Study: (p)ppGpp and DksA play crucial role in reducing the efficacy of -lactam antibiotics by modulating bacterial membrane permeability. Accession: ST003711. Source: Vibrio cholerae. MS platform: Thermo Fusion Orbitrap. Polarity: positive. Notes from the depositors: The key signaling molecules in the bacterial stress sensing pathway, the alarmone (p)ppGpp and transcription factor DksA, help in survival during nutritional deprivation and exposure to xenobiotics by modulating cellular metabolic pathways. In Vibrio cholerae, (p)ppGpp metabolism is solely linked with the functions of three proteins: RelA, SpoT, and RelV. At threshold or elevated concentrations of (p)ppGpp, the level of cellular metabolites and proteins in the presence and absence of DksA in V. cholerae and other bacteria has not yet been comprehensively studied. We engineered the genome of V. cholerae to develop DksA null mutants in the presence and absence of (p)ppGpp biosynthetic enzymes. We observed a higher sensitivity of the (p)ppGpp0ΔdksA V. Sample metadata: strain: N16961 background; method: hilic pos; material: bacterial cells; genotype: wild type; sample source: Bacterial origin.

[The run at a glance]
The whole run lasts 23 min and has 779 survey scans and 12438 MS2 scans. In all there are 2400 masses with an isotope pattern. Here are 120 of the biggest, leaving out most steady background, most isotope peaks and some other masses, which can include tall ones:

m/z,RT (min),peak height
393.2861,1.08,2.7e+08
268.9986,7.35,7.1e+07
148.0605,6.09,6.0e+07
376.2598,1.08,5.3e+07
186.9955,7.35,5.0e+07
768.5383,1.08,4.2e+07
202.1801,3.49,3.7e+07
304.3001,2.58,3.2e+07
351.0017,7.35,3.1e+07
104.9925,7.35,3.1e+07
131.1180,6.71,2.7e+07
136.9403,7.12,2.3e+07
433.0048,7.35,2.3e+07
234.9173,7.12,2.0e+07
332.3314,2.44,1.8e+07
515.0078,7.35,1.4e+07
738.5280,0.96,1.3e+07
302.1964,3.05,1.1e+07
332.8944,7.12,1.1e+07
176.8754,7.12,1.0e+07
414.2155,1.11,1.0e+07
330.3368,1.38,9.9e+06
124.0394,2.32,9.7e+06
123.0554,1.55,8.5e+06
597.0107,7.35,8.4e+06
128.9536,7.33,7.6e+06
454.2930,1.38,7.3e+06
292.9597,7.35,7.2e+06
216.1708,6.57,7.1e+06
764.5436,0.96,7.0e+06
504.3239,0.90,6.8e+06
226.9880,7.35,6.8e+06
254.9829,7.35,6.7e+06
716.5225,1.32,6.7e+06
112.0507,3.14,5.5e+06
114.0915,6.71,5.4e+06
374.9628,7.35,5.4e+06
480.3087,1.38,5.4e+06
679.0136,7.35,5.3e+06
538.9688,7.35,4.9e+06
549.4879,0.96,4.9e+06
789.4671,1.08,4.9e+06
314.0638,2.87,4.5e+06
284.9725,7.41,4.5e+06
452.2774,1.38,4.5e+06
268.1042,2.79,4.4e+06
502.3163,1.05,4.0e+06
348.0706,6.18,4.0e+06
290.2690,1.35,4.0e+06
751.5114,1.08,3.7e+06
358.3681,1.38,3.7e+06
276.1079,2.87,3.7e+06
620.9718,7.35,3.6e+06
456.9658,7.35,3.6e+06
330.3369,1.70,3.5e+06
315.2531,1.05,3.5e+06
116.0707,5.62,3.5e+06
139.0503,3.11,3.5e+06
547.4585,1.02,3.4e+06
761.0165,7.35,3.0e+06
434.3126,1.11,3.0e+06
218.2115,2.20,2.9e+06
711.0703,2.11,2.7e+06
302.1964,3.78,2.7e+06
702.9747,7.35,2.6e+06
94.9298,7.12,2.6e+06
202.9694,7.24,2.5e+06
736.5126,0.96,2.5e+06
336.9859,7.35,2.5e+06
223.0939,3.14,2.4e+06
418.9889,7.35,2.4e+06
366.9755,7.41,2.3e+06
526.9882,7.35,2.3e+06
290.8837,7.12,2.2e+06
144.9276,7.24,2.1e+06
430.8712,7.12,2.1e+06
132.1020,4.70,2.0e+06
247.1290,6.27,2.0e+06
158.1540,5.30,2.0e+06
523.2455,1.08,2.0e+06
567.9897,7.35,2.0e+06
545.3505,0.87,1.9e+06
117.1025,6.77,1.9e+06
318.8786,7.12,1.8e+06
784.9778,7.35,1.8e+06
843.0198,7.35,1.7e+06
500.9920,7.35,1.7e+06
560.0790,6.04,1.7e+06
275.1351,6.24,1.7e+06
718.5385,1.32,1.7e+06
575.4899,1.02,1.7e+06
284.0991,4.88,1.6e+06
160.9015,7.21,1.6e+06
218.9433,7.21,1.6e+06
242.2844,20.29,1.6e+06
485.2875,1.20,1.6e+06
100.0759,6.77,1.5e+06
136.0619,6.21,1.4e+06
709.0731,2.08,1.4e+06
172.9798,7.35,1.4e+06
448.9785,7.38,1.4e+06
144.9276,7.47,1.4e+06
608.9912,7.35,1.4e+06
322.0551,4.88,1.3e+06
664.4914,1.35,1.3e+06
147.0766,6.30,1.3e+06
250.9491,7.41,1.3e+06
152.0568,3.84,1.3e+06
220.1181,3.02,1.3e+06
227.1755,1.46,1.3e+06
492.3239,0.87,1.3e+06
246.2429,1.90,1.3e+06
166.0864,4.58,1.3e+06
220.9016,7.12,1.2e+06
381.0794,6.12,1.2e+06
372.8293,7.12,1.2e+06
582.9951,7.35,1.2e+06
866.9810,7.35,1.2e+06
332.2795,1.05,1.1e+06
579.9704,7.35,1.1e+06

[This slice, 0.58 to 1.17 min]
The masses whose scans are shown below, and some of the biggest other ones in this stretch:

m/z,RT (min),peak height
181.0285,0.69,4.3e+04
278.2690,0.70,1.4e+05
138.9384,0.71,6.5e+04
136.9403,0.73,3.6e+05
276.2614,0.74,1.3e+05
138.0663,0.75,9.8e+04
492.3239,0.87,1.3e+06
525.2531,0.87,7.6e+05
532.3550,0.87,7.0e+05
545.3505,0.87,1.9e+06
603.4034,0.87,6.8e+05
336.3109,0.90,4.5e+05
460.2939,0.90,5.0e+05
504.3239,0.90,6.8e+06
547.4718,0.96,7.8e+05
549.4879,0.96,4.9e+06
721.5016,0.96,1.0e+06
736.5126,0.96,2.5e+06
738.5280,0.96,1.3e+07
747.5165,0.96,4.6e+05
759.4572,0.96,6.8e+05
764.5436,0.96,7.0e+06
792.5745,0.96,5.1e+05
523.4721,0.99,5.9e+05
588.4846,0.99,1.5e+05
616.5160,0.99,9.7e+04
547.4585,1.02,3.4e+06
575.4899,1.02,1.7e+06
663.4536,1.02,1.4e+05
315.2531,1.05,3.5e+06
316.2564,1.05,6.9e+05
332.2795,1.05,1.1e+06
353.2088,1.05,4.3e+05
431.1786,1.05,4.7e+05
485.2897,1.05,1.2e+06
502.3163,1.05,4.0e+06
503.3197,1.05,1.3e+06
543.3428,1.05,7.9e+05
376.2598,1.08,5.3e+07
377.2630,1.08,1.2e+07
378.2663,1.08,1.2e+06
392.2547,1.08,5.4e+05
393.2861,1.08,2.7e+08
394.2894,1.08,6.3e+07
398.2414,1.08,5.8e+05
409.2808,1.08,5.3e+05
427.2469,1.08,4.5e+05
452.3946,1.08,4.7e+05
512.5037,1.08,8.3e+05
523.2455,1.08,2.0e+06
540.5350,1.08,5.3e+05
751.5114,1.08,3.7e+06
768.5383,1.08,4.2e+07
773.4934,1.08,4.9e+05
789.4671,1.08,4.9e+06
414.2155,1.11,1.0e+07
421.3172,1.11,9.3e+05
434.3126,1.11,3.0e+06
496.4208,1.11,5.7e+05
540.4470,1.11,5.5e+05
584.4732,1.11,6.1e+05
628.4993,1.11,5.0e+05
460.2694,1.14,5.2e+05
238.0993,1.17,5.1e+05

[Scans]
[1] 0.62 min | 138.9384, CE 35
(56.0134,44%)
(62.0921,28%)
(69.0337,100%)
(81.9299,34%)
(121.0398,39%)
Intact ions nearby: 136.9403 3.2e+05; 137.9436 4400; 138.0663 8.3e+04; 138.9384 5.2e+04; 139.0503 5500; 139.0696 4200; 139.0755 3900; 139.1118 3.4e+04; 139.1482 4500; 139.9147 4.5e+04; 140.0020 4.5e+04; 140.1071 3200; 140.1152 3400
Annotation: Best ion formula, uncertain: C4HClNaS+. A better scan would help confirm this. Some main peaks are unassigned, so the spectrum may be mixed. The spectrum may be mixed.

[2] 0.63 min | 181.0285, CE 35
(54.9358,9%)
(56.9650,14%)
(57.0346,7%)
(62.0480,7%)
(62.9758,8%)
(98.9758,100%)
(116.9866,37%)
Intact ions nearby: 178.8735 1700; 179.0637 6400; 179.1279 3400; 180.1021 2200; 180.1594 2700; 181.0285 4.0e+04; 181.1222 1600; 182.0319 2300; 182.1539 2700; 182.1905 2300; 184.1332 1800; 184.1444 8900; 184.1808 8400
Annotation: Reads as inorganic or metal-containing ion.

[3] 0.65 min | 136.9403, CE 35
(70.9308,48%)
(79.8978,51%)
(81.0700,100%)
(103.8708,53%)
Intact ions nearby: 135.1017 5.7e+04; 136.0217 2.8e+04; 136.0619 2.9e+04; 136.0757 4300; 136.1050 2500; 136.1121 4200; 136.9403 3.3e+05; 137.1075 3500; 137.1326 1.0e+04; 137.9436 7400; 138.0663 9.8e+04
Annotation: Reads as inorganic or metal-containing ion.

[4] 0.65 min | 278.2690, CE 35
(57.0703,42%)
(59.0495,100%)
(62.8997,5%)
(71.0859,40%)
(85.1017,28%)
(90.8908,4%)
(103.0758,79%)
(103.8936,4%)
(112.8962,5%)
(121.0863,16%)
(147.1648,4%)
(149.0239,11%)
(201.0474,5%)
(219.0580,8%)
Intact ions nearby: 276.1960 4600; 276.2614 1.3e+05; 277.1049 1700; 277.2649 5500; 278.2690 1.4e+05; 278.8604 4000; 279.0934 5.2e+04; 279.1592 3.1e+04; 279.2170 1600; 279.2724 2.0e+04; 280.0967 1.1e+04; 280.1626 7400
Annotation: [M+NH4]+ of C15H32O3; a weak lead is 1-[2-(2-methoxyethoxy)ethoxy]decane, CCCCCCCCCCOCCOCCOC or something close to it. Likely class: Organooxygen compounds.
Peak formulas, by exact mass:
121.0863 C5H13O3+
103.0758 C5H11O2+
85.1017 C6H13+
71.0859 C5H11+
59.0495 C3H7O+
57.0703 C4H9+

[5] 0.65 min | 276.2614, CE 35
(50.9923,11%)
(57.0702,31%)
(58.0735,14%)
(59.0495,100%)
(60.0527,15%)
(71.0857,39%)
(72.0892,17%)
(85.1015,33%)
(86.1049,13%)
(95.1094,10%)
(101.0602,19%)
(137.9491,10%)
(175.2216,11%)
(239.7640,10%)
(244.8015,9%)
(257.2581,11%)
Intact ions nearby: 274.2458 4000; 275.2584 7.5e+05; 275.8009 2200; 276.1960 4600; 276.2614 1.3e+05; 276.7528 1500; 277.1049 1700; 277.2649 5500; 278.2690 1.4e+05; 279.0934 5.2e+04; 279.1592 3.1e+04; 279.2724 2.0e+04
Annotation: Likely formula C16H34O3 ([M+H]+, ion C16H35O3+). The selected precursor is its M+1 isotope peak.

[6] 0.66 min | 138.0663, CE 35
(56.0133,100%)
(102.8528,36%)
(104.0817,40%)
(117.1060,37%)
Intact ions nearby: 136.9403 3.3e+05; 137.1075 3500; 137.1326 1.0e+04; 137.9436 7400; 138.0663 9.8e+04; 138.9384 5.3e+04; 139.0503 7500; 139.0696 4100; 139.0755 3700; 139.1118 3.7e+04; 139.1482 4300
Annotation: Ion formula C6H8N3O+; adduct and structure open. Some main peaks are unassigned, so the spectrum may be mixed.

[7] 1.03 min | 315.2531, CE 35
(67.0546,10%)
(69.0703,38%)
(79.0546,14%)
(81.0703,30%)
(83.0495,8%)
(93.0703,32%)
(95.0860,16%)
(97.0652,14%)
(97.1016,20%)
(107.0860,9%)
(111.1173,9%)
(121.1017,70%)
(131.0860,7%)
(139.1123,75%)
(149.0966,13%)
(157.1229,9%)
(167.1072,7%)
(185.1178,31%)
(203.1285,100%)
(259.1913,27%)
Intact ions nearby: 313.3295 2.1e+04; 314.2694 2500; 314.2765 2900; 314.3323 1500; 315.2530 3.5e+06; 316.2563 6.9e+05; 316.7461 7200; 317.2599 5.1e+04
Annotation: C18H34O4, seen as [M+H]+. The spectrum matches Dibutyl sebacate, C(CC)COC(=O)CCCCCCCCC(=O)OCCCC (MSI level 2). (Lipids and lipid-like molecules / Fatty Acyls).
Peak formulas, by exact mass:
259.1913 C14H27O4+ from *OC(=O)CCCCCCCCC(=O)OCCCC
203.1285 C10H19O4+
185.1178 C10H17O3+
167.1072 C10H15O2+
157.1229 C9H17O2+ from *CCCCC(=O)OCCCC
149.0966 C10H13O+
139.1123 C9H15O+
131.0860 C10H11+
121.1017 C9H13+
111.1173 C8H15+
107.0860 C8H11+
97.1016 C7H13+
97.0652 C6H9O+
95.0860 C7H11+
93.0703 C7H9+
83.0495 C5H7O+
81.0703 C6H9+
79.0546 C6H7+
69.0703 C5H9+
67.0546 C5H7+

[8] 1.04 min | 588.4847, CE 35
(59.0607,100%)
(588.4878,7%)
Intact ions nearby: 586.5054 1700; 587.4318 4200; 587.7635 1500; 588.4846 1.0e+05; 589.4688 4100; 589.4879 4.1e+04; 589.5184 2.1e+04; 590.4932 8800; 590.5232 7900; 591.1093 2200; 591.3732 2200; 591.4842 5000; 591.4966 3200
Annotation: Best ion formula, uncertain: C34H62N5O3+. Another ion of the same compound would help confirm this.
Peak formulas, by exact mass:
588.4878 C34H62N5O3+ precursor
59.0607 C2H7N2+

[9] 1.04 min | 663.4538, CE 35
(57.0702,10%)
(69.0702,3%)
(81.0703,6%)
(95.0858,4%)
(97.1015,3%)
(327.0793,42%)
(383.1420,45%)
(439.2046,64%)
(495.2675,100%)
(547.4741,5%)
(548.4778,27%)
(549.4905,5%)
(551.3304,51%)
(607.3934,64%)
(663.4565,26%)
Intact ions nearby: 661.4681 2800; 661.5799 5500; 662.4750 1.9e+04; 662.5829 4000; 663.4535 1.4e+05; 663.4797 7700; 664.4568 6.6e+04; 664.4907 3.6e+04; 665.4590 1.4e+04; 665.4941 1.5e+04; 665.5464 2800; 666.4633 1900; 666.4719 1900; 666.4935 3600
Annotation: Likely Tris(2,4-di-tert-butylphenyl)phosphate, CC(C)(C)c1ccc(OP(=O)(Oc2ccc(C(C)(C)C)cc2C(C)(C)C)Oc2ccc(C(C)(C)C)cc2C(C)(C)C)c(C(C)(C)C)c1 (C42H63O4P, [M+H]+).
Ranked candidates for C42H63O4P [M+H]+:
Tris(2,4-di-tert-butylphenyl)phosphate, CC(C)(C)c1ccc(OP(=O)(Oc2ccc(C(C)(C)C)cc2C(C)(C)C)Oc2ccc(C(C)(C)C)cc2C(C)(C)C)c(C(C)(C)C)c1, p=0.73
tris(3,5-ditert-butylphenyl) phosphate, CC(C)(C)c1cc(OP(=O)(Oc2cc(C(C)(C)C)cc(C(C)(C)C)c2)Oc2cc(C(C)(C)C)cc(C(C)(C)C)c2)cc(C(C)(C)C)c1, p=0.04
other, p=0.23
Peak formulas, by exact mass:
663.4565 C42H64O4P+ precursor
607.3934 C38H56O4P+ loss of C4H8
551.3304 C34H48O4P+
495.2675 C30H40O4P+
439.2046 C26H32O4P+
383.1420 C22H24O4P+
327.0793 C18H16O4P+
81.0703 C6H9+
57.0702 C4H9+ from *C(C)(C)C

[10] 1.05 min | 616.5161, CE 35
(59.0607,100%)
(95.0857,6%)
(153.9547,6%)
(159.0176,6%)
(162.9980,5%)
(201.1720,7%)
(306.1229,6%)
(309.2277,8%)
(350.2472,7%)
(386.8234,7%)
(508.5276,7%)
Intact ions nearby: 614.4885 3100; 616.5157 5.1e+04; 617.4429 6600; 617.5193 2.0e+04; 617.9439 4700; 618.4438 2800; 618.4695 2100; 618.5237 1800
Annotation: Best ion formula, uncertain: C36H66N5O3+. Another ion of the same compound would help confirm this.
Peak formulas, by exact mass:
201.1720 C9H21N4O+
95.0857 C7H11+
59.0607 C2H7N2+

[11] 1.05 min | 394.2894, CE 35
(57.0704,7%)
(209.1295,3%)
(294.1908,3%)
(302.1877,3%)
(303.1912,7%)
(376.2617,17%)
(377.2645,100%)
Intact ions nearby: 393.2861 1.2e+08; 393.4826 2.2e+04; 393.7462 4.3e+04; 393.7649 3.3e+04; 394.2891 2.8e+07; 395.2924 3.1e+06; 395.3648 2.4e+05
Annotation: Best ion formula, uncertain: C21H37N4O3+. The selected precursor is its M+1 isotope peak.

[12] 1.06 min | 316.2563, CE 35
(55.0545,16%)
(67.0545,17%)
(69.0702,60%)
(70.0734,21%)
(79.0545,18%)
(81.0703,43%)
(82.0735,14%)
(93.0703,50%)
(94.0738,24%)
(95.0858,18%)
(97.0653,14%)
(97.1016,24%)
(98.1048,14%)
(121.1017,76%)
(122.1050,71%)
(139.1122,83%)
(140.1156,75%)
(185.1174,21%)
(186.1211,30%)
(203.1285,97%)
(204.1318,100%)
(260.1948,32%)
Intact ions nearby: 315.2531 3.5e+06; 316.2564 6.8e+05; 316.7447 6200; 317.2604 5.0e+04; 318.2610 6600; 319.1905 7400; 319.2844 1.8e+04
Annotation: Ion formula C18H35O4+; adduct and structure open. Likely class: Fatty Acyls. The selected precursor is its M+1 isotope peak.

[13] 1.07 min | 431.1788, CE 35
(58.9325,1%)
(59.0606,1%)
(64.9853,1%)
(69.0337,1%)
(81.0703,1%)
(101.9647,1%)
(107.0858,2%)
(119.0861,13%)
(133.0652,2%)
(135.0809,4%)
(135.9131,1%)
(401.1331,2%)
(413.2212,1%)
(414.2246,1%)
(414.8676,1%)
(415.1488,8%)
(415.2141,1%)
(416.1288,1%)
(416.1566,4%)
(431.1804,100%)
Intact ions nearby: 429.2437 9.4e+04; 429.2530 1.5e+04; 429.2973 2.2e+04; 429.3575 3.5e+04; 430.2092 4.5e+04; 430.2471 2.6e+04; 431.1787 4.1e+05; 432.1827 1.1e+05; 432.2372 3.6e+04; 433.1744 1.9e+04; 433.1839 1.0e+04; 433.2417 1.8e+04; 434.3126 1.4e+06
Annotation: [M+H]+ of C26H26N2O2S; best candidate, uncertain: CC(C)(C)c1ccc2oc(-c3ccc(-c4nc5cc(C(C)(C)C)ccc5o4)s3)nc2c1. Likely class: Benzoxazoles. A better scan would help confirm this.
Ranked candidates for C26H26N2O2S [M+H]+:
CC(C)(C)c1ccc2oc(-c3ccc(-c4nc5cc(C(C)(C)C)ccc5o4)s3)nc2c1, p=0.54
CC1(C)CCN2CCC(C)(C)c3c2c1cc1cc(-c2nc4ccccc4s2)c(=O)oc31, p=0.04
other, p=0.42
Peak formulas, by exact mass:
431.1804 C26H27N2O2S+ precursor
416.1566 C25H24N2O2S+•
415.1488 C25H23N2O2S+ loss of CH4
401.1331 C24H21N2O2S+ loss of C2H6
135.0809 C9H11O+
133.0652 C9H9O+
119.0861 C9H11+
107.0858 C8H11+
101.9647 C2NO2S+
81.0703 C6H9+
69.0337 C4H5O+
59.0606 C2H7N2+

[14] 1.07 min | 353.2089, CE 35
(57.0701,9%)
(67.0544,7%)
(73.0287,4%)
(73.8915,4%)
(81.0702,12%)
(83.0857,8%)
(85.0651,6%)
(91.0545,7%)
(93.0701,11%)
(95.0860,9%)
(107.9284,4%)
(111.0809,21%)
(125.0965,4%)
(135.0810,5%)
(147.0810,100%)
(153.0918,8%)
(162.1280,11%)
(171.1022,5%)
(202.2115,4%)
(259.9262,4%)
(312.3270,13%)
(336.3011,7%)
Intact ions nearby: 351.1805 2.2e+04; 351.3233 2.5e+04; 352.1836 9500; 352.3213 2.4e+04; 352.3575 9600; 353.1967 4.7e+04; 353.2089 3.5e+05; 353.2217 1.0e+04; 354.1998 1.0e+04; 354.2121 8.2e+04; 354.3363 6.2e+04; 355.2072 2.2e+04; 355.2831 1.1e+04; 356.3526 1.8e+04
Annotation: Appears at about the same time as scan 7, and the two masses fit one molecule, C18H34O4, as [M+H]+ there and [M+K]+ here. Likely Dibutyl sebacate, CCCCOC(=O)CCCCCCCCC(=O)OCCCC (C18H34O4, [M+K]+). Likely class: Fatty Acyls. Another ion of the same compound would help confirm this.
Peak formulas, by exact mass:
171.1022 C9H15O3+
153.0918 C9H13O2+
147.0810 C10H11O+
135.0810 C9H11O+
125.0965 C8H13O+
111.0809 C7H11O+
95.0860 C7H11+
93.0701 C7H9+
91.0545 C7H7+
85.0651 C5H9O+
83.0857 C6H11+
81.0702 C6H9+
73.0287 C3H5O2+
67.0544 C5H7+
57.0701 C4H9+ from *CCCC

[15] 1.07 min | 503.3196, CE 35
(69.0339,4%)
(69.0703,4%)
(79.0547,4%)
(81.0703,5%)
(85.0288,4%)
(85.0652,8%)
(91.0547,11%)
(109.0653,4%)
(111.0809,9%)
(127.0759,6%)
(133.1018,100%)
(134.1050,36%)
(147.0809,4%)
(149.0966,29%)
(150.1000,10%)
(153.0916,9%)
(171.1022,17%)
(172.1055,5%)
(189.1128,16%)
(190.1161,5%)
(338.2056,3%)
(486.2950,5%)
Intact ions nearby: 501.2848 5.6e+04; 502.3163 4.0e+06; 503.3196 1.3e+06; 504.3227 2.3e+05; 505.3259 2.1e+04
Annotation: Likely CCCc1ccc(C2OC(C(O)CO)C3OC(c4ccc(CCC)cc4)OC(CCC)C3O2)cc1 (C29H40O6, [M+NH4]+). Likely class: Benzene and substituted derivatives. The selected precursor is its M+1 isotope peak.

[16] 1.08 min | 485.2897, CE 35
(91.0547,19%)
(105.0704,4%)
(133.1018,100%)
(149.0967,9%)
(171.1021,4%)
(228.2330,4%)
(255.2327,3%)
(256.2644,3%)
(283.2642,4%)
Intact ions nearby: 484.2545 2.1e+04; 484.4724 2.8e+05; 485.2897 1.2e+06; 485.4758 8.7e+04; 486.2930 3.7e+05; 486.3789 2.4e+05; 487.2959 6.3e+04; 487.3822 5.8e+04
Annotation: Level 3: C29H40O6 | [M+H]+ | CCCc1ccc(C2OC(C(O)CO)C3OC(c4ccc(CCC)cc4)OC(CCC)C3O2)cc1 or isomer. (Benzenoids > Benzene and substituted derivatives).
Peak formulas, by exact mass:
149.0967 C10H13O+
133.1018 C10H13+
105.0704 C8H9+
91.0547 C7H7+

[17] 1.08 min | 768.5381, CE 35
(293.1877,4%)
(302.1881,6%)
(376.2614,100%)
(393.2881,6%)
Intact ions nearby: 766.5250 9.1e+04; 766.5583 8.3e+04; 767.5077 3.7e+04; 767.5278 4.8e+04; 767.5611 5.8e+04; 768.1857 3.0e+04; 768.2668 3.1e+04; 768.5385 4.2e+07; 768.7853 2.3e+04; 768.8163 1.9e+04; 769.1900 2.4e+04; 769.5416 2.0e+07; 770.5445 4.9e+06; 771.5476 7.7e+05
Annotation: [2M+NH4]+ of C21H33N3O3; best candidate, uncertain: CC(C)(C)C(=O)Nc1cc(NC(=O)C(C)(C)C)cc(NC(=O)C(C)(C)C)c1. Likely class: Benzene and substituted derivatives. Another ion of the same compound would help confirm this.
Peak formulas, by exact mass:
393.2881 C21H37N4O3+
376.2614 C21H34N3O3+
302.1881 C17H24N3O2+

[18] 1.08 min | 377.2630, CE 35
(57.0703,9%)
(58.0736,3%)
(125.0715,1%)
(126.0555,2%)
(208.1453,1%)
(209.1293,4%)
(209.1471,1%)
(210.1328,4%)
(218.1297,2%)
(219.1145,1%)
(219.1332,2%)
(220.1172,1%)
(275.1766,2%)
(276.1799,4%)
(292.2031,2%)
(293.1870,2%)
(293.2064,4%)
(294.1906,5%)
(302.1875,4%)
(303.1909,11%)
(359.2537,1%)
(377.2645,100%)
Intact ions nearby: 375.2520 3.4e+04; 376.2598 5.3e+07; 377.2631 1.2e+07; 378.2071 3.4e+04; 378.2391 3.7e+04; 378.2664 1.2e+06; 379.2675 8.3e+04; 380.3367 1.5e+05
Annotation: Ion formula C21H34N3O3+; adduct and structure open. The selected precursor is its M+1 isotope peak.

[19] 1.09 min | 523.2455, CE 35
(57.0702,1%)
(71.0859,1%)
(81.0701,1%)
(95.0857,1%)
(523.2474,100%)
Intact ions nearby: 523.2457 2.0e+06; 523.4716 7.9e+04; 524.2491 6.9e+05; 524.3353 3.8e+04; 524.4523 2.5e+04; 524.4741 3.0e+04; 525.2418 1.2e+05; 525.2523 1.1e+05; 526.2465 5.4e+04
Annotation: Comes out with scan 16, and together they fit one molecule, C29H40O6, as [M+H]+ there and [M+K]+ here. [M+K]+ of C29H40O6; best candidate, uncertain: CCCc1ccc(C2OC(C(O)CO)C3OC(c4ccc(CCC)cc4)OC(CCC)C3O2)cc1. Another ion of the same compound would help confirm this.
Peak formulas, by exact mass:
523.2474 C29H40KO6+ precursor
95.0857 C7H11+
81.0701 C6H9+
71.0859 C5H11+
57.0702 C4H9+

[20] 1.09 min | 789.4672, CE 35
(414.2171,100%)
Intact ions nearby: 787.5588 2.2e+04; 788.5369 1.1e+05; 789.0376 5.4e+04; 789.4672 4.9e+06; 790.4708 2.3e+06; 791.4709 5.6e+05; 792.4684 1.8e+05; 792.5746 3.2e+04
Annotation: Elutes with scan 17, and together they fit one molecule, C21H33N3O3, as [2M+NH4]+ there and [2M+K]+ here. That would make the ion C42H66KN6O6+.
Peak formulas, by exact mass:
414.2171 C21H33KN3O3+

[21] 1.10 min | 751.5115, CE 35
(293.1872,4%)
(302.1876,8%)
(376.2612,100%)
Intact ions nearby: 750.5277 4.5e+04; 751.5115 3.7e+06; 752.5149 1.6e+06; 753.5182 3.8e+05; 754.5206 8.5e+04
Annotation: Elutes with scan 17, and together they fit one molecule, C21H33N3O3, as [2M+NH4]+ there and [2M+H]+ here. So this ion is probably C42H67N6O6+.
Peak formulas, by exact mass:
376.2612 C21H34N3O3+
302.1876 C17H24N3O2+
293.1872 C16H25N2O3+

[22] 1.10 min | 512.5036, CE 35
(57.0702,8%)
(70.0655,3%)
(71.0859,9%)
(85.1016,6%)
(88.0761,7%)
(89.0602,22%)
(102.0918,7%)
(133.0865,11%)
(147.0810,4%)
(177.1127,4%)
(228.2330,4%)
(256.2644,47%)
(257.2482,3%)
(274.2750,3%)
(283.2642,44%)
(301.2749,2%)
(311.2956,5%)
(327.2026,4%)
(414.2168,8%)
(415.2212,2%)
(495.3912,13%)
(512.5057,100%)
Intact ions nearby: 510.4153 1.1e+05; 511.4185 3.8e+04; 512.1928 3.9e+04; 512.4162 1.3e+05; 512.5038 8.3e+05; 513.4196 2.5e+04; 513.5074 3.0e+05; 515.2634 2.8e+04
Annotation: Best ion formula, uncertain: C32H66NO3+. A better scan would help confirm this.
Peak formulas, by exact mass:
512.5057 C32H66NO3+ precursor
311.2956 C20H39O2+
301.2749 C18H37O3+
283.2642 C18H35O2+
274.2750 C16H36NO2+
257.2482 C16H33O2+
256.2644 C16H34NO+
228.2330 C14H30NO+
85.1016 C6H13+
71.0859 C5H11+
57.0702 C4H9+

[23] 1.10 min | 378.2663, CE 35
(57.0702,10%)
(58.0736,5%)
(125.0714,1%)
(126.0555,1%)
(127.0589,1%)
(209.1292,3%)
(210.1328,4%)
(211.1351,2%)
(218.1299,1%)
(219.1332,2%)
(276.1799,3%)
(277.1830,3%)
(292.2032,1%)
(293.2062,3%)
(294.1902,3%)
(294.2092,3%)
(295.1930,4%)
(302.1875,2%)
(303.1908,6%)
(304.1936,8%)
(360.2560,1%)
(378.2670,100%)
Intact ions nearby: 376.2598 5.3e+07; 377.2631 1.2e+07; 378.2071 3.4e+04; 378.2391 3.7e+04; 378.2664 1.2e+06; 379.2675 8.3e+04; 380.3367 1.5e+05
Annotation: Best ion formula, uncertain: C21H34N3O3+. The selected precursor is its M+2 isotope peak.

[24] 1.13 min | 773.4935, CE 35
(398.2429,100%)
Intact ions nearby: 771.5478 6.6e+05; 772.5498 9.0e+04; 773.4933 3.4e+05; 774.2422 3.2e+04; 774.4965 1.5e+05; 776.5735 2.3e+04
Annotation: Comes out with scan 17, and together they fit one molecule, C21H33N3O3, as [2M+NH4]+ there and [2M+Na]+ here. [2M+Na]+ of C21H33N3O3; best candidate, uncertain: CC(C)(C)C(=O)Nc1cc(NC(=O)C(C)(C)C)cc(NC(=O)C(C)(C)C)c1. Likely class: Benzene and substituted derivatives. Another ion of the same compound would help confirm this.
Peak formulas, by exact mass:
398.2429 C21H33N3NaO3+

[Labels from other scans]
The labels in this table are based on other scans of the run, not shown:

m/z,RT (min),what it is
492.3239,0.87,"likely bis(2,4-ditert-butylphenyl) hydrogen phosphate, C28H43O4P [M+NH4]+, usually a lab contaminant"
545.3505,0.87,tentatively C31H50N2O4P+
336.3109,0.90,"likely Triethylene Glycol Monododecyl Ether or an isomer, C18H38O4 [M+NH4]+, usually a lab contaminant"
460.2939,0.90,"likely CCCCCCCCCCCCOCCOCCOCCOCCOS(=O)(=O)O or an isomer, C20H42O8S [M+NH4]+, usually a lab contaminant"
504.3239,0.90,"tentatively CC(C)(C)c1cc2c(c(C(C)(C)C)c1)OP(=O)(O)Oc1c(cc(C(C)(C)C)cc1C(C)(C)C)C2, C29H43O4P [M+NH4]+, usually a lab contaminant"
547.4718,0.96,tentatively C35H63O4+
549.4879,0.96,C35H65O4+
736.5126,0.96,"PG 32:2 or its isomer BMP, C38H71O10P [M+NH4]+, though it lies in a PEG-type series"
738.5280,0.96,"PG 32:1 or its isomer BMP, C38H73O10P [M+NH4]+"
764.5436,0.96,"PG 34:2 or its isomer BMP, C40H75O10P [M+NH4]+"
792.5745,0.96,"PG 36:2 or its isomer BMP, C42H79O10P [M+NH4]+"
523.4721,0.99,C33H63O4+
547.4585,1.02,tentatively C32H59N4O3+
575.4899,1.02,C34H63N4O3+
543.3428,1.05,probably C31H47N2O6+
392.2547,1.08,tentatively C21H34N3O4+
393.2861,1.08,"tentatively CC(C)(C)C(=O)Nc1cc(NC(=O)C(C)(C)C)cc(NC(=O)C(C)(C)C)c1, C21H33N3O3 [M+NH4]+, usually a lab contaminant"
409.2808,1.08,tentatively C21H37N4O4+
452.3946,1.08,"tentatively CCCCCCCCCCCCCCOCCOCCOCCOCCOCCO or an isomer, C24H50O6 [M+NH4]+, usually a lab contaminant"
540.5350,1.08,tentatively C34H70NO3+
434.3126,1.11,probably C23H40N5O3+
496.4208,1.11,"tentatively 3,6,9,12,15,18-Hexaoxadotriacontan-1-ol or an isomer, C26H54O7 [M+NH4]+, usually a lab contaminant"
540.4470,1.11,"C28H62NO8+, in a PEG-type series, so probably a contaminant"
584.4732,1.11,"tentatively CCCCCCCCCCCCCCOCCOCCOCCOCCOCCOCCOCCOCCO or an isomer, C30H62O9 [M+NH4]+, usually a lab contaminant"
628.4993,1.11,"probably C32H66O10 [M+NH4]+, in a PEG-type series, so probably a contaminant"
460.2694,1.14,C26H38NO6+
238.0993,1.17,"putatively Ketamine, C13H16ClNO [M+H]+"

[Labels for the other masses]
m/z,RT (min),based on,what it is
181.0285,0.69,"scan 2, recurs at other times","probably an inorganic or metal-containing ion (perhaps background, or a peak's tail)"
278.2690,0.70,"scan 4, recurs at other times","tentatively 1-[2-(2-methoxyethoxy)ethoxy]decane or an isomer, C15H32O3 [M+NH4]+, usually a lab contaminant (perhaps background, or a peak's tail)"
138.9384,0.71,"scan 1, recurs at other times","tentatively C4HClNaS+ (the spectrum may be mixed) (perhaps background, or a peak's tail)"
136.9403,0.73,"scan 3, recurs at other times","probably an inorganic or metal-containing ion (perhaps background, or a peak's tail)"
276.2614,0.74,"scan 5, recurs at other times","perhaps an isotope peak of C16H35O3+ (perhaps background, or a peak's tail)"
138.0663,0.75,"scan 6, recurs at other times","probably C6H8N3O+ (the spectrum may be mixed) (perhaps background, or a peak's tail)"
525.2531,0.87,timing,"probably [M+K]+ of the molecule that gives 504.3239 (C29H43O4P), usually a lab contaminant"
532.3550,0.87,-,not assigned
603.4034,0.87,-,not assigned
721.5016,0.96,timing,probably [M+H]+ of the molecule that gives 738.5280 (PG 32:1 or its isomer BMP)
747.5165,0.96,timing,probably [M+H]+ of the molecule that gives 764.5436 (PG 34:2 or its isomer BMP)
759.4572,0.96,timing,probably [M+K]+ of the molecule that gives 738.5280 (PG 32:1 or its isomer BMP)
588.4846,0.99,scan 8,tentatively C34H62N5O3+
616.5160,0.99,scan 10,tentatively C36H66N5O3+
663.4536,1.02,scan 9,"likely Tris(2,4-di-tert-butylphenyl)phosphate, C42H63O4P [M+H]+, usually a lab contaminant"
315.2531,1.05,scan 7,"putatively Dibutyl sebacate, C18H34O4 [M+H]+, usually a lab contaminant"
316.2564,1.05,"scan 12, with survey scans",probably an isotope peak of 315.2531
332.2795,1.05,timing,"probably [M+NH4]+ of the molecule that gives 315.2531 (putatively Dibutyl sebacate), usually a lab contaminant"
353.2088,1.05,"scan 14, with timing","probably [M+K]+ of the molecule that gives 315.2531 (putatively Dibutyl sebacate), usually a lab contaminant"
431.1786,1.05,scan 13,"tentatively CC(C)(C)c1ccc2oc(-c3ccc(-c4nc5cc(C(C)(C)C)ccc5o4)s3)nc2c1, C26H26N2O2S [M+H]+, usually a lab contaminant"
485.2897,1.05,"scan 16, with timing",probably [M+H]+ of the molecule that gives 523.2455 (C29H40O6)
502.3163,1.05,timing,probably [M+NH4]+ of the molecule that gives 523.2455 (C29H40O6)
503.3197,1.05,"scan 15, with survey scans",probably an isotope peak of 502.3163
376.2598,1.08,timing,"probably [M+H]+ of the molecule that gives 393.2861 (C21H33N3O3), usually a lab contaminant"
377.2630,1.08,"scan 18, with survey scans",probably an isotope peak of 376.2598
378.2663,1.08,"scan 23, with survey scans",probably an isotope peak of 376.2598
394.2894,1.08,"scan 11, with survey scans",probably an isotope peak of 393.2861
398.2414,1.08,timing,"probably [M+Na]+ of the molecule that gives 393.2861 (C21H33N3O3), usually a lab contaminant"
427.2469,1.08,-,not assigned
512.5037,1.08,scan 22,tentatively C32H66NO3+
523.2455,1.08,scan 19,"tentatively CCCc1ccc(C2OC(C(O)CO)C3OC(c4ccc(CCC)cc4)OC(CCC)C3O2)cc1, C29H40O6 [M+K]+"
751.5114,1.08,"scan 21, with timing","probably [2M+H]+ of the molecule that gives 393.2861 (C21H33N3O3), usually a lab contaminant"
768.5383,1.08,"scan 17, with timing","probably [2M+NH4]+ of the molecule that gives 393.2861 (C21H33N3O3), usually a lab contaminant"
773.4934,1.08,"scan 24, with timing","probably [2M+Na]+ of the molecule that gives 393.2861 (C21H33N3O3), usually a lab contaminant"
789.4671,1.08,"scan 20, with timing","probably [2M+K]+ of the molecule that gives 393.2861 (C21H33N3O3), usually a lab contaminant"
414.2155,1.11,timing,"probably [M+K]+ of the molecule that gives 393.2861 (C21H33N3O3), usually a lab contaminant"
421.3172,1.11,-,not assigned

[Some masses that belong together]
- At 0.90 min, 2 masses probably come from one molecule, tentatively CC(C)(C)c1cc2c(c(C(C)(C)C)c1)OP(=O)(O)Oc1c(cc(C(C)(C)C)cc1C(C)(C)C)C2 (C29H43O4P), usually a lab contaminant: 504.3239 [M+NH4]+ and 525.2531 [M+K]+.
- At 0.96 min, 3 masses probably come from one molecule, PG 32:1 or its isomer BMP (C38H73O10P): 738.5280 [M+NH4]+, 721.5016 [M+H]+ and 759.4572 [M+K]+.
- At 0.96 min, 2 masses probably come from one molecule, PG 34:2 or its isomer BMP (C40H75O10P): 764.5436 [M+NH4]+ and 747.5165 [M+H]+.
- At 1.05 min, 3 masses probably come from one molecule, putatively Dibutyl sebacate (C18H34O4), usually a lab contaminant: 315.2531 [M+H]+, 332.2795 [M+NH4]+ and 353.2088 [M+K]+.
- At 1.08 min, 3 masses probably come from one molecule, tentatively CCCc1ccc(C2OC(C(O)CO)C3OC(c4ccc(CCC)cc4)OC(CCC)C3O2)cc1 (C29H40O6): 523.2455 [M+K]+, 485.2897 [M+H]+ and 502.3163 [M+NH4]+.
- At 1.08 min, 8 masses probably come from one molecule, tentatively CC(C)(C)C(=O)Nc1cc(NC(=O)C(C)(C)C)cc(NC(=O)C(C)(C)C)c1 (C21H33N3O3), usually a lab contaminant: 393.2861 [M+NH4]+, 376.2598 [M+H]+, 398.2414 [M+Na]+, 414.2155 [M+K]+, 751.5114 [2M+H]+, 773.4934 [2M+Na]+, 768.5383 [2M+NH4]+ and 789.4671 [2M+K]+.